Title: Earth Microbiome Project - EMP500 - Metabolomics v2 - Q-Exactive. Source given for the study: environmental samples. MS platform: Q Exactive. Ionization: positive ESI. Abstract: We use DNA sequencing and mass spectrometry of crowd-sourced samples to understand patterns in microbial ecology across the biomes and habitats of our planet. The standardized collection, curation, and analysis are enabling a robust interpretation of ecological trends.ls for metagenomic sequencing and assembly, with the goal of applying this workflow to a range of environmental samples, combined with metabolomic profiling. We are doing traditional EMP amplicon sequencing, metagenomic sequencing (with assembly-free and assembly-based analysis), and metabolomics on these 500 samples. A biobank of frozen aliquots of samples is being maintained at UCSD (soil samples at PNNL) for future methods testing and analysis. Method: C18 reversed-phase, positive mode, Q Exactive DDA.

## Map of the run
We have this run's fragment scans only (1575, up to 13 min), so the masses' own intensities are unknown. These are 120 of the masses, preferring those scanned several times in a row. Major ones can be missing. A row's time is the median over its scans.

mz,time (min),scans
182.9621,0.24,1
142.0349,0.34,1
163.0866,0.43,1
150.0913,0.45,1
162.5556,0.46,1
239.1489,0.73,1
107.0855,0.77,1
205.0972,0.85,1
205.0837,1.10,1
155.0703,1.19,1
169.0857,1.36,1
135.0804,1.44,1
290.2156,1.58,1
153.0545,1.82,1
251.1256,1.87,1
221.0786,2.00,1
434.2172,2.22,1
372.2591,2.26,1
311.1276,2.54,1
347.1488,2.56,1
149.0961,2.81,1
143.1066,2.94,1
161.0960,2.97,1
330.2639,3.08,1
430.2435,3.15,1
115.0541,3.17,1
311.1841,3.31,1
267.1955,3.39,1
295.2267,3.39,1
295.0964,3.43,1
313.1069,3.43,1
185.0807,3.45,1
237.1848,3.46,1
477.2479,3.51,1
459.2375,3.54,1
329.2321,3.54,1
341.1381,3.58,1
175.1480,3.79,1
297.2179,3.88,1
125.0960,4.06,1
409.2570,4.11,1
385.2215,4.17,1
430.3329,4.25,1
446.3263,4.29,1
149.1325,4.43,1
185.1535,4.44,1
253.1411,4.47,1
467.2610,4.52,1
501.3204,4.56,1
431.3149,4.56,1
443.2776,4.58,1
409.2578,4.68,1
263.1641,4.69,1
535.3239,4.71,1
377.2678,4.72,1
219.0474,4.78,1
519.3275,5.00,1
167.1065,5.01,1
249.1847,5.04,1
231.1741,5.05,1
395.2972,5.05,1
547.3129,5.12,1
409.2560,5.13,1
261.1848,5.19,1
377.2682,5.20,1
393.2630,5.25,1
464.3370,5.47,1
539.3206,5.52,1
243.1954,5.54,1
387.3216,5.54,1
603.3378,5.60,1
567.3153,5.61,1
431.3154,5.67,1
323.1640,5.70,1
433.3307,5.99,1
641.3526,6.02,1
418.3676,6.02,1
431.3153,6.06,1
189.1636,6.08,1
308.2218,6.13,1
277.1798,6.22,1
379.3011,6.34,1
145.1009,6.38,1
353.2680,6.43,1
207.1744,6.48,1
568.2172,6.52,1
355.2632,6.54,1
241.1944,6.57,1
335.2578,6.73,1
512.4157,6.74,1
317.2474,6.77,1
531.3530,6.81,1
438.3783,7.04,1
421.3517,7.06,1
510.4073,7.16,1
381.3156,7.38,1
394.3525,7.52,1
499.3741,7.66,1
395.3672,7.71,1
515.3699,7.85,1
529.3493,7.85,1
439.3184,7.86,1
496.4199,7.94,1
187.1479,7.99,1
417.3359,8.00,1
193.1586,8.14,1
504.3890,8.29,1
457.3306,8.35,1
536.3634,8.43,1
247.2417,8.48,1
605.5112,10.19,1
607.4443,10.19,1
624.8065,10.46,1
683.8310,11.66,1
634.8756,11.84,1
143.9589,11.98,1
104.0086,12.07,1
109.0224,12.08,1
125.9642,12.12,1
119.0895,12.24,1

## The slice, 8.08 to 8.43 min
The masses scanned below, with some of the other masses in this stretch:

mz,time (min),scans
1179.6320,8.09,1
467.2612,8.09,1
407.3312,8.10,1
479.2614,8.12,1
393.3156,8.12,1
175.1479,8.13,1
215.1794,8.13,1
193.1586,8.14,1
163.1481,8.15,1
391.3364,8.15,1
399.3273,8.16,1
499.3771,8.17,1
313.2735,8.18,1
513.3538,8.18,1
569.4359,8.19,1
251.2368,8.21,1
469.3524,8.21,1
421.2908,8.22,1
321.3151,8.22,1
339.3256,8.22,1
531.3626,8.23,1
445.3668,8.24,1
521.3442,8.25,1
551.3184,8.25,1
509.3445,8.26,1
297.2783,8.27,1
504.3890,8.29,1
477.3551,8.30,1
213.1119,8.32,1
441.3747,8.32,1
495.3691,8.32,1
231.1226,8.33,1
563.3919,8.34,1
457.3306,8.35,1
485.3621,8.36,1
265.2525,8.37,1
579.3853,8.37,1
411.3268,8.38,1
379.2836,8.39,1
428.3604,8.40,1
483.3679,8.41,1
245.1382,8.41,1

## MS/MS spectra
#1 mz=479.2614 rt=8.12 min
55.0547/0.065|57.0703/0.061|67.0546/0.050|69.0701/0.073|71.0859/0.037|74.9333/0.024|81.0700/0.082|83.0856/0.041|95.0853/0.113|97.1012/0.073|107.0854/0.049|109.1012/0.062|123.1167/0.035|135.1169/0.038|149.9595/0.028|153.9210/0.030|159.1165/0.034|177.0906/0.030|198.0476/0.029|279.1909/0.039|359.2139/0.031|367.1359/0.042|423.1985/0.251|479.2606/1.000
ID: Ion formula probably C24H40NaO8+. Estimated probability 0.61.
Assigned peaks:
  55.0547 C4H7+
  57.0703 C4H9+
  67.0546 C5H7+
  69.0701 C5H9+
  71.0859 C5H11+
  81.0700 C6H9+
  83.0856 C6H11+
  95.0853 C7H11+
  97.1012 C7H13+
  107.0854 C8H11+
  109.1012 C8H13+
  123.1167 C9H15+
  135.1169 C10H15+
  159.1165 C12H15+
  177.0906 C11H13O2+
  367.1359 C16H24NaO8+
  423.1985 C20H32NaO8+
  479.2606 C24H40NaO8+ (precursor)

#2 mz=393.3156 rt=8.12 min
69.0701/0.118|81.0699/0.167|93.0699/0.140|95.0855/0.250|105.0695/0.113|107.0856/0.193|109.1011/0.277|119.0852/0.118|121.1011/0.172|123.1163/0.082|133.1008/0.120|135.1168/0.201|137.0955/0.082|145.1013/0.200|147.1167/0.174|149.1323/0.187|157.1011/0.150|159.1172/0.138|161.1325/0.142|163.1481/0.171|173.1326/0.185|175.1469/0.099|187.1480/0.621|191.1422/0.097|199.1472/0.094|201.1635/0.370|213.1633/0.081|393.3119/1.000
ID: Tentative formulas, best first: C28H41O+, score 0.81. Under C28H41O+: assigned ions: 213.1633 C16H21+, 201.1635 C15H21+, 199.1472 C15H19+, 191.1422 C13H19O+, 187.1480 C14H19+, 173.1326 C13H17+, 163.1481 C12H19+, 161.1325 C12H17+, 159.1172 C12H15+, 157.1011 C12H13+, 149.1323 C11H17+, 147.1167 C11H15+, 137.0955 C9H13O+, 135.1168 C10H15+, 123.1163 C9H15+, 119.0852 C9H11+, 109.1011 C8H13+, 107.0856 C8H11+, 105.0695 C8H9+, 95.0855 C7H11+, 93.0699 C7H9+, 81.0699 C6H9+, 69.0701 C5H9+.

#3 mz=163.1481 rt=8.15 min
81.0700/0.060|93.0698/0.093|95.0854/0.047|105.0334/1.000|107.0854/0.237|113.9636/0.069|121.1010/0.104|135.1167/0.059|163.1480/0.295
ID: Ion formula probably C12H19+. Much of the strong signal is not assigned to this ion.

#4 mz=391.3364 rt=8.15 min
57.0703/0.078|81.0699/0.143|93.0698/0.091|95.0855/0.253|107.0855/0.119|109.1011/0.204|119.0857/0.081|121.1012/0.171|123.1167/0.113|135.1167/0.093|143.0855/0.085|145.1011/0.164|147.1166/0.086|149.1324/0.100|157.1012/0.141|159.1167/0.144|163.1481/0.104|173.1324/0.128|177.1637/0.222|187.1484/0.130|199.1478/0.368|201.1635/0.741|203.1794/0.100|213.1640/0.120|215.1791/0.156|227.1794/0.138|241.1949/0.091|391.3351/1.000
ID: Ion formula probably C29H43+. Another ion of the same compound would help confirm this. Estimated probability 0.52.
Assigned peaks:
  57.0703 C4H9+
  81.0699 C6H9+
  93.0698 C7H9+
  95.0855 C7H11+
  107.0855 C8H11+
  109.1011 C8H13+
  119.0857 C9H11+
  123.1167 C9H15+
  135.1167 C10H15+
  143.0855 C11H11+
  147.1166 C11H15+
  149.1324 C11H17+
  157.1012 C12H13+
  159.1167 C12H15+
  163.1481 C12H19+
  173.1324 C13H17+
  177.1637 C13H21+
  187.1484 C14H19+
  199.1478 C15H19+
  201.1635 C15H21+
  203.1794 C15H23+
  213.1640 C16H21+
  215.1791 C16H23+
  227.1794 C17H23+
  241.1949 C18H25+
  391.3351 C29H43+ (precursor)

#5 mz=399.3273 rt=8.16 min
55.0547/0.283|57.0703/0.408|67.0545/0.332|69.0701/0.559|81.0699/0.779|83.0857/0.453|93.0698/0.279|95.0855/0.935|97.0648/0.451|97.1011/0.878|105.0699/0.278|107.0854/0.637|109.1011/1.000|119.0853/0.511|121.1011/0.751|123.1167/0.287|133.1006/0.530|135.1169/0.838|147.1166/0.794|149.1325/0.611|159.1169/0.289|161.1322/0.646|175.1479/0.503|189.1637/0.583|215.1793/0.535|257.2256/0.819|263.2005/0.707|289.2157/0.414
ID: By mass alone: 161.1322 C12H17+, 159.1169 C12H15+, 149.1325 C11H17+, 147.1166 C11H15+, 135.1169 C10H15+, 123.1167 C9H15+, 119.0853 C9H11+, 109.1011 C8H13+, 107.0854 C8H11+, 105.0699 C8H9+, 97.1011 C7H13+, 97.0648 C6H9O+, 95.0855 C7H11+, 93.0698 C7H9+, 83.0857 C6H11+, 81.0699 C6H9+, 69.0701 C5H9+, 67.0545 C5H7+, 57.0703 C4H9+.

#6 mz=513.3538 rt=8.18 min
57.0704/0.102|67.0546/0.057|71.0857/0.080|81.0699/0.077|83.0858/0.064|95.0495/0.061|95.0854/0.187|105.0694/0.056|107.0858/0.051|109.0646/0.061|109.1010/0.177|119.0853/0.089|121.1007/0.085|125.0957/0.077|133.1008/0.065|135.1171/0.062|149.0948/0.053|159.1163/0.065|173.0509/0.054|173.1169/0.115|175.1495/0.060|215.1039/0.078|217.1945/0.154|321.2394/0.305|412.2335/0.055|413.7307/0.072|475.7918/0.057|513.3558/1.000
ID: Likely formula C30H50O5 ([M+Na]+, ion C30H50NaO5+). A better scan would help confirm this. Estimated probability 0.78.
Assigned peaks:
  57.0704 C4H9+
  67.0546 C5H7+
  71.0857 C5H11+
  81.0699 C6H9+
  83.0858 C6H11+
  95.0495 C6H7O+
  95.0854 C7H11+
  105.0694 C8H9+
  107.0858 C8H11+
  109.0646 C7H9O+
  109.1010 C8H13+
  119.0853 C9H11+
  125.0957 C8H13O+
  135.1171 C10H15+
  159.1163 C12H15+
  173.1169 C9H17O3+
  215.1039 C12H16NaO2+
  217.1945 C16H25+
  321.2394 C18H34NaO3+
  513.3558 C30H50NaO5+ (precursor)

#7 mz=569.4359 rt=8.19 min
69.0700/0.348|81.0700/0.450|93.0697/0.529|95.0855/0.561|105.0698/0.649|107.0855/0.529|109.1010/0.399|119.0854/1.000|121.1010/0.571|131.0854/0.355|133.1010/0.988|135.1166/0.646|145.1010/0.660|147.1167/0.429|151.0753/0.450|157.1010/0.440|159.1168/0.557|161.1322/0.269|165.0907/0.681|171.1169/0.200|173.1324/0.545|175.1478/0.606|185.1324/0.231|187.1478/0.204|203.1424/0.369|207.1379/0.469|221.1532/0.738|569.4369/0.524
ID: [M+H]+ of C40H56O2; probably Zeaxanthin, CC(C=CC=C(C)C=CC1=C(C)CC(O)CC1(C)C)=CC=CC=C(C)C=CC=C(C)C=CC1=C(C)CC(O)CC1(C)C or a near isomer. Estimated probability 0.77. Class: Prenol lipids.
Structure candidates for C40H56O2 [M+H]+, most likely first:
  Zeaxanthin, CC(C=CC=C(C)C=CC1=C(C)CC(O)CC1(C)C)=CC=CC=C(C)C=CC=C(C)C=CC1=C(C)CC(O)CC1(C)C (42%)
  Isozeaxanthin, CC(C=CC=C(C)C=CC1=C(C)C(O)CCC1(C)C)=CC=CC=C(C)C=CC=C(C)C=CC1=C(C)C(O)CCC1(C)C (3%)
  not listed (55%)
Assigned peaks:
  69.0700 C5H9+
  81.0700 C6H9+
  93.0697 C7H9+
  95.0855 C7H11+
  105.0698 C8H9+
  107.0855 C8H11+
  109.1010 C8H13+
  119.0854 C9H11+
  131.0854 C10H11+
  135.1166 C10H15+
  147.1167 C11H15+
  151.0753 C9H11O2+
  157.1010 C12H13+
  159.1168 C12H15+
  161.1322 C12H17+
  165.0907 C10H13O2+
  171.1169 C13H15+
  173.1324 C13H17+
  175.1478 C13H19+
  185.1324 C14H17+
  187.1478 C14H19+
  203.1424 C14H19O+
  207.1379 C13H19O2+
  221.1532 C14H21O2+
  569.4369 C40H57O2+ (precursor)

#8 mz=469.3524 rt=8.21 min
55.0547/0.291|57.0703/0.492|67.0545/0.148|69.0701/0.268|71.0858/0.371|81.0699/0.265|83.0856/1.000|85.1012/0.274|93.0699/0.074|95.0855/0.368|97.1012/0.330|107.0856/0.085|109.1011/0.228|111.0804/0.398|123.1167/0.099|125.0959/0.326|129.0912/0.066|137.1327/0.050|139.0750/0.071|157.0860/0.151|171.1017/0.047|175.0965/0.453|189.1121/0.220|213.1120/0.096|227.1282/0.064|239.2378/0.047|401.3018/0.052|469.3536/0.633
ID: Ion formula probably C27H49O6+. Estimated probability 0.88. Class: Glycerolipids.
Assigned peaks:
  55.0547 C4H7+
  57.0703 C4H9+
  67.0545 C5H7+
  69.0701 C5H9+
  71.0858 C5H11+
  81.0699 C6H9+
  83.0856 C6H11+
  85.1012 C6H13+
  93.0699 C7H9+
  95.0855 C7H11+
  97.1012 C7H13+
  107.0856 C8H11+
  109.1011 C8H13+
  111.0804 C7H11O+
  123.1167 C9H15+
  125.0959 C8H13O+
  129.0912 C7H13O2+
  137.1327 C10H17+
  139.0750 C8H11O2+
  157.0860 C8H13O3+
  171.1017 C9H15O3+
  175.0965 C8H15O4+
  189.1121 C9H17O4+
  213.1120 C11H17O4+
  227.1282 C12H19O4+
  469.3536 C27H49O6+ (precursor)

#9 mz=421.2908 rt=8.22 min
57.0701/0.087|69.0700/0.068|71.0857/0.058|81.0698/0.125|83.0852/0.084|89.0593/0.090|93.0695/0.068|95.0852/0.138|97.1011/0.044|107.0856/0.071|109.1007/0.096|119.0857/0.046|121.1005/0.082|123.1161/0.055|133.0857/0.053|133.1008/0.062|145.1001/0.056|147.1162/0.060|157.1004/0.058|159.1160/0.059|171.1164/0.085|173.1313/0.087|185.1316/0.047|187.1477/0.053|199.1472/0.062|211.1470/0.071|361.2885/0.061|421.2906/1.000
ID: Ion formula probably C23H42NaO5+. Estimated probability 0.56.
Assigned peaks:
  57.0701 C4H9+
  69.0700 C5H9+
  71.0857 C5H11+
  81.0698 C6H9+
  83.0852 C6H11+
  93.0695 C7H9+
  95.0852 C7H11+
  97.1011 C7H13+
  107.0856 C8H11+
  109.1007 C8H13+
  119.0857 C9H11+
  123.1161 C9H15+
  147.1162 C11H15+
  157.1004 C12H13+
  159.1160 C12H15+
  171.1164 C13H15+
  185.1316 C14H17+
  187.1477 C14H19+
  199.1472 C15H19+
  421.2906 C23H42NaO5+ (precursor)

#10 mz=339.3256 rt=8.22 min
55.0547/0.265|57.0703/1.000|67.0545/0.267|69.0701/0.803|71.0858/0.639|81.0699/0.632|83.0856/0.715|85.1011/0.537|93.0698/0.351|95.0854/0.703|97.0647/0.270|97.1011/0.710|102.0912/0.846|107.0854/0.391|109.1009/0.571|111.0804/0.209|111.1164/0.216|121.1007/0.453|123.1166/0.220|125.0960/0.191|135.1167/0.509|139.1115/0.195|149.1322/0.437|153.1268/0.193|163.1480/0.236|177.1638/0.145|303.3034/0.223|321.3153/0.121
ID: Likely formula C22H44O3 ([M+H-H2O]+, ion C22H43O2+). Estimated probability 0.83. Class: Fatty Acyls.
Assigned peaks:
  55.0547 C4H7+
  57.0703 C4H9+
  67.0545 C5H7+
  69.0701 C5H9+
  71.0858 C5H11+
  81.0699 C6H9+
  83.0856 C6H11+
  85.1011 C6H13+
  93.0698 C7H9+
  95.0854 C7H11+
  97.0647 C6H9O+
  97.1011 C7H13+
  107.0854 C8H11+
  109.1009 C8H13+
  111.0804 C7H11O+
  111.1164 C8H15+
  123.1166 C9H15+
  125.0960 C8H13O+
  135.1167 C10H15+
  139.1115 C9H15O+
  149.1322 C11H17+
  153.1268 C10H17O+
  163.1480 C12H19+
  177.1638 C13H21+
  321.3153 C22H41O+

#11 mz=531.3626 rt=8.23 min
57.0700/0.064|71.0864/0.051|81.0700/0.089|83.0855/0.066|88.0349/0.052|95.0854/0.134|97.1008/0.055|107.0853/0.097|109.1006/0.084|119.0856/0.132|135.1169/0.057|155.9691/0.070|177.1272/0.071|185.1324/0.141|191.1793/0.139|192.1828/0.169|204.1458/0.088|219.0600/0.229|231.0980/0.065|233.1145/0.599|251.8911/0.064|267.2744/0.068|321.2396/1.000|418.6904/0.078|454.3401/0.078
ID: By mass alone: 135.1169 C10H15+, 119.0856 C9H11+, 109.1006 C8H13+, 107.0853 C8H11+, 97.1008 C7H13+, 95.0854 C7H11+, 83.0855 C6H11+, 81.0700 C6H9+, 57.0700 C4H9+.

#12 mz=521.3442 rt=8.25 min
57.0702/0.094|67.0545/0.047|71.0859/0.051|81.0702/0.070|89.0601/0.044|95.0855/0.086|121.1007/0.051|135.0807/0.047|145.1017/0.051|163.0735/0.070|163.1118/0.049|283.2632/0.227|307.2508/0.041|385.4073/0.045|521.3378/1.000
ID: By mass alone: 163.1118 C11H15O+, 135.0807 C9H11O+, 95.0855 C7H11+, 81.0702 C6H9+, 71.0859 C5H11+, 67.0545 C5H7+, 57.0702 C4H9+.

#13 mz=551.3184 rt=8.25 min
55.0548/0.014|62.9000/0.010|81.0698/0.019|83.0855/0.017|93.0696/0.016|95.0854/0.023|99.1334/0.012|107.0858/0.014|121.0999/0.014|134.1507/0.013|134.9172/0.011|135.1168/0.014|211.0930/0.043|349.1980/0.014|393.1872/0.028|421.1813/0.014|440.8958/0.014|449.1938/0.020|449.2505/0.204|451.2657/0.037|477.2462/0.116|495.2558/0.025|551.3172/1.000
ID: Likely formula C28H48O9 ([M+Na]+, ion C28H48NaO9+). Another ion of the same compound would help confirm this. Estimated probability 0.79.
Assigned peaks:
  55.0548 C4H7+
  81.0698 C6H9+
  83.0855 C6H11+
  93.0696 C7H9+
  95.0854 C7H11+
  107.0858 C8H11+
  135.1168 C10H15+
  211.0930 C9H16NaO4+
  349.1980 C18H30NaO5+
  393.1872 C19H30NaO7+
  449.2505 C23H38NaO7+
  451.2657 C23H40NaO7+
  477.2462 C24H38NaO8+
  495.2558 C24H40NaO9+
  551.3172 C28H48NaO9+ (precursor)

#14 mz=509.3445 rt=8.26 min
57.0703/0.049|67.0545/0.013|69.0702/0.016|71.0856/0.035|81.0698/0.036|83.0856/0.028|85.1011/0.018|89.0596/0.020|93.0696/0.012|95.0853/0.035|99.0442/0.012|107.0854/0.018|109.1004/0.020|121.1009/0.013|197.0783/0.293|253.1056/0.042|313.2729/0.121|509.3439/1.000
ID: Likely formula C27H50O7 ([M+Na]+, ion C27H50NaO7+). Estimated probability 0.82.
Assigned peaks:
  57.0703 C4H9+
  67.0545 C5H7+
  69.0702 C5H9+
  71.0856 C5H11+
  81.0698 C6H9+
  83.0856 C6H11+
  85.1011 C6H13+
  93.0696 C7H9+
  95.0853 C7H11+
  99.0442 C5H7O2+
  107.0854 C8H11+
  109.1004 C8H13+
  197.0783 C8H14NaO4+
  313.2729 C19H37O3+
  509.3439 C27H50NaO7+ (precursor)

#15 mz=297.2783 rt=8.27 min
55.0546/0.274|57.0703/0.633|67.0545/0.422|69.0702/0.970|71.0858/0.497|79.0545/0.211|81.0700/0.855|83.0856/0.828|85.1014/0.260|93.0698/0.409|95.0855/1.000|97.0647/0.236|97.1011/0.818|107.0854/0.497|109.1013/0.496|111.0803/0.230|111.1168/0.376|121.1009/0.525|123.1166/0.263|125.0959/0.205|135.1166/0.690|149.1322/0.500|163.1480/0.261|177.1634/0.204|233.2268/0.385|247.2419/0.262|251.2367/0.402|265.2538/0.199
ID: A weak lead: FA 18:1 methyl ester, C19H36O2, [M+H]+. Estimated probability 0.64.
Assigned peaks:
  55.0546 C4H7+
  57.0703 C4H9+
  67.0545 C5H7+
  69.0702 C5H9+
  71.0858 C5H11+
  79.0545 C6H7+
  81.0700 C6H9+
  83.0856 C6H11+
  85.1014 C6H13+
  93.0698 C7H9+
  95.0855 C7H11+
  97.0647 C6H9O+
  97.1011 C7H13+
  107.0854 C8H11+
  109.1013 C8H13+
  111.0803 C7H11O+
  111.1168 C8H15+
  123.1166 C9H15+
  125.0959 C8H13O+
  135.1166 C10H15+
  149.1322 C11H17+
  163.1480 C12H19+
  233.2268 C17H29+
  247.2419 C18H31+
  251.2367 C17H31O+

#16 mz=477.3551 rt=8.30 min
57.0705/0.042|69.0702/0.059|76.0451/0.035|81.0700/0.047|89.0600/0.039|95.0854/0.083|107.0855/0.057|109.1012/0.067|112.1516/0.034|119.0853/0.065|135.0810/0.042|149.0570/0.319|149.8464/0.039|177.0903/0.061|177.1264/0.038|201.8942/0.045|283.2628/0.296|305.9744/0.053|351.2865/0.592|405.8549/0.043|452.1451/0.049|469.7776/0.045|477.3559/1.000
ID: Ion formula probably C27H50NaO5+. Another ion of the same compound would help confirm this. Estimated probability 0.71.
Assigned peaks:
  57.0705 C4H9+
  69.0702 C5H9+
  81.0700 C6H9+
  95.0854 C7H11+
  107.0855 C8H11+
  109.1012 C8H13+
  119.0853 C9H11+
  135.0810 C9H11O+
  149.0570 C7H10NaO2+
  177.0903 C11H13O2+
  177.1264 C12H17O+
  283.2628 C18H35O2+
  351.2865 C20H40NaO3+
  477.3559 C27H50NaO5+ (precursor)

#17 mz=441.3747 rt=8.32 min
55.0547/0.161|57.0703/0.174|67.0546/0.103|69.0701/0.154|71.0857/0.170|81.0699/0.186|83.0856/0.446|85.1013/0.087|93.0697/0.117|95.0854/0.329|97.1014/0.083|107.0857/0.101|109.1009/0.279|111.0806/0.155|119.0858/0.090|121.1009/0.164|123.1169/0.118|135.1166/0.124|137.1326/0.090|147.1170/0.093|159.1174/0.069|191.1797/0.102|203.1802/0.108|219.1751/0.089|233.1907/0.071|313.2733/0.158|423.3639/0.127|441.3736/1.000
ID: Precursor loses H2O to 423.3639. By mass alone: 147.1170 C11H15+, 137.1326 C10H17+, 135.1166 C10H15+, 123.1169 C9H15+, 119.0858 C9H11+, 111.0806 C7H11O+, 109.1009 C8H13+, 107.0857 C8H11+, 97.1014 C7H13+, 95.0854 C7H11+, 93.0697 C7H9+, 85.1013 C6H13+, 83.0856 C6H11+, 81.0699 C6H9+, 71.0857 C5H11+, 69.0701 C5H9+, 67.0546 C5H7+, 55.0547 C4H7+.

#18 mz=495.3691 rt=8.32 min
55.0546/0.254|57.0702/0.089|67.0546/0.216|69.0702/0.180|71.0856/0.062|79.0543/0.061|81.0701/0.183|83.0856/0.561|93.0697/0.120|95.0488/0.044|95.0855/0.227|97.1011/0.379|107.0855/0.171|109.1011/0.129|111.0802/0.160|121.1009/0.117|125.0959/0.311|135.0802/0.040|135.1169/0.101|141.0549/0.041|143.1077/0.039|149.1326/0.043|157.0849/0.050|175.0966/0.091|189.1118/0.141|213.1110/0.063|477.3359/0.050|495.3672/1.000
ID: By mass alone: 149.1326 C11H17+, 141.0549 C7H9O3+, 135.1169 C10H15+, 135.0802 C9H11O+, 125.0959 C8H13O+, 111.0802 C7H11O+, 109.1011 C8H13+, 107.0855 C8H11+, 97.1011 C7H13+, 95.0855 C7H11+, 95.0488 C6H7O+, 93.0697 C7H9+, 83.0856 C6H11+, 81.0701 C6H9+, 79.0543 C6H7+, 71.0856 C5H11+, 69.0702 C5H9+, 67.0546 C5H7+, 57.0702 C4H9+, 55.0546 C4H7+. Tentative formulas, best first: C29H51O6+, score 0.47; C30H47N4O2+, score 0.12.

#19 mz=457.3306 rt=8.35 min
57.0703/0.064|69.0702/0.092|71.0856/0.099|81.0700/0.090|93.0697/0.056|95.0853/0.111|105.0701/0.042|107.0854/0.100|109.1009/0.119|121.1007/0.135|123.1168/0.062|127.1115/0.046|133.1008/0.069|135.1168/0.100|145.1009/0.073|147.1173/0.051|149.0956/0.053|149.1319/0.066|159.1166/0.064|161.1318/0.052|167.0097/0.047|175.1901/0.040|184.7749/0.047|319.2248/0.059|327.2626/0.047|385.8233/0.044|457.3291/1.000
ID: Ion formula C29H45O4+; adduct and structure open. A better scan would help confirm this. Estimated probability 0.95.
Assigned peaks:
  57.0703 C4H9+
  69.0702 C5H9+
  71.0856 C5H11+
  81.0700 C6H9+
  93.0697 C7H9+
  95.0853 C7H11+
  105.0701 C8H9+
  107.0854 C8H11+
  109.1009 C8H13+
  123.1168 C9H15+
  127.1115 C8H15O+
  135.1168 C10H15+
  147.1173 C11H15+
  149.0956 C10H13O+
  149.1319 C11H17+
  159.1166 C12H15+
  161.1318 C12H17+
  457.3291 C29H45O4+ (precursor)

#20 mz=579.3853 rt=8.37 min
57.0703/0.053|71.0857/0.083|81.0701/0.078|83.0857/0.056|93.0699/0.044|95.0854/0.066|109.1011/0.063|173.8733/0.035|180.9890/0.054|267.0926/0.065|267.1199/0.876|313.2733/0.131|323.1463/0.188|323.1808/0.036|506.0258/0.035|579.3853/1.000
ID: Ion formula probably C31H56NaO8+.
Assigned peaks:
  57.0703 C4H9+
  71.0857 C5H11+
  81.0701 C6H9+
  83.0857 C6H11+
  93.0699 C7H9+
  95.0854 C7H11+
  109.1011 C8H13+
  267.1199 C12H20NaO5+
  313.2733 C19H37O3+
  323.1463 C15H24NaO6+
  579.3853 C31H56NaO8+ (precursor)

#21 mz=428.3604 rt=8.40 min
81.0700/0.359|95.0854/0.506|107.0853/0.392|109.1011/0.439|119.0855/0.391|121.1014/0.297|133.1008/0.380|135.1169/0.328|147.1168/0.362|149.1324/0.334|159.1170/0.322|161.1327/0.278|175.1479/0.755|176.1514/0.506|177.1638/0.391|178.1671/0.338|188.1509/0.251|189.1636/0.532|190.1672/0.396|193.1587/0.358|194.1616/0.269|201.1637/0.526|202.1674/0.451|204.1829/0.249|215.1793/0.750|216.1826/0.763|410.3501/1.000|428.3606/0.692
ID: Ion formula C29H47O2+; adduct and structure open. The selected precursor is its M+1 isotope peak. Estimated probability 0.97.

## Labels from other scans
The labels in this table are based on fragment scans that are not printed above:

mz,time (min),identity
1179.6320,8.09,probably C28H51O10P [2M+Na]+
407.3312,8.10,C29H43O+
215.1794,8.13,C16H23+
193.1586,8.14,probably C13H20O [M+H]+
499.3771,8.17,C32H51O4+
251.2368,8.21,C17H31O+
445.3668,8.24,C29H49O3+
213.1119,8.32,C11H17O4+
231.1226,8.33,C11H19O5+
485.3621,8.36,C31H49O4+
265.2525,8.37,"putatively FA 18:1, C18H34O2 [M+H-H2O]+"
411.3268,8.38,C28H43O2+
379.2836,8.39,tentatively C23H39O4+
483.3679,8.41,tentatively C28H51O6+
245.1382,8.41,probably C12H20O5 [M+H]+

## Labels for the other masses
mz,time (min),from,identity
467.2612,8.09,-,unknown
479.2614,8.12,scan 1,tentatively C24H40NaO8+
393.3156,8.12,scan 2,unknown
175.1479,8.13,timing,probably [M+H-H2O]+ of the molecule that gives 193.1586 (C13H20O)
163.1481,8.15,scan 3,tentatively C12H19+ (the spectrum may be mixed)
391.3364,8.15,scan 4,tentatively C29H43+
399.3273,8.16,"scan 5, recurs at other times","unknown (perhaps background, or a peak's tail)"
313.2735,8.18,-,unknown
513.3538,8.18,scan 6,probably C30H50O5 [M+Na]+
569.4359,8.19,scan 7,"likely Zeaxanthin or an isomer, C40H56O2 [M+H]+"
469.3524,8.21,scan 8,tentatively C27H49O6+
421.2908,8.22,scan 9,tentatively C23H42NaO5+
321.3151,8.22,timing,probably [M+H-2H2O]+ of the molecule that gives 339.3256 (C22H44O3)
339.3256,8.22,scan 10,probably C22H44O3 [M+H-H2O]+
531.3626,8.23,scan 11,unknown
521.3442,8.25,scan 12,unknown
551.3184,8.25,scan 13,probably C28H48O9 [M+Na]+
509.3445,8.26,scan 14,probably C27H50O7 [M+Na]+
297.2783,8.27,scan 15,"tentatively FA 18:1 methyl ester, C19H36O2 [M+H]+"
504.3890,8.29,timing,probably [M+NH4]+ of the molecule that gives 509.3445 (C27H50O7)
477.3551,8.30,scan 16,tentatively C27H50NaO5+
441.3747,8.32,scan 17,unknown
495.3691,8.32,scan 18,unknown
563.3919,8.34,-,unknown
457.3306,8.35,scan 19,probably C29H45O4+
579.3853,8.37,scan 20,tentatively C31H56NaO8+
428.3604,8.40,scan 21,perhaps an isotope peak of C29H47O2+

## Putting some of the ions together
- At 8.14 min, 2 masses probably come from one molecule, C13H20O: 193.1586 [M+H]+ and 175.1479 [M+H-H2O]+.
- At 8.22 min, 2 masses probably come from one molecule, C22H44O3: 339.3256 [M+H-H2O]+ and 321.3151 [M+H-2H2O]+.
- At 8.26 min, 2 masses probably come from one molecule, C27H50O7: 509.3445 [M+Na]+ and 504.3890 [M+NH4]+.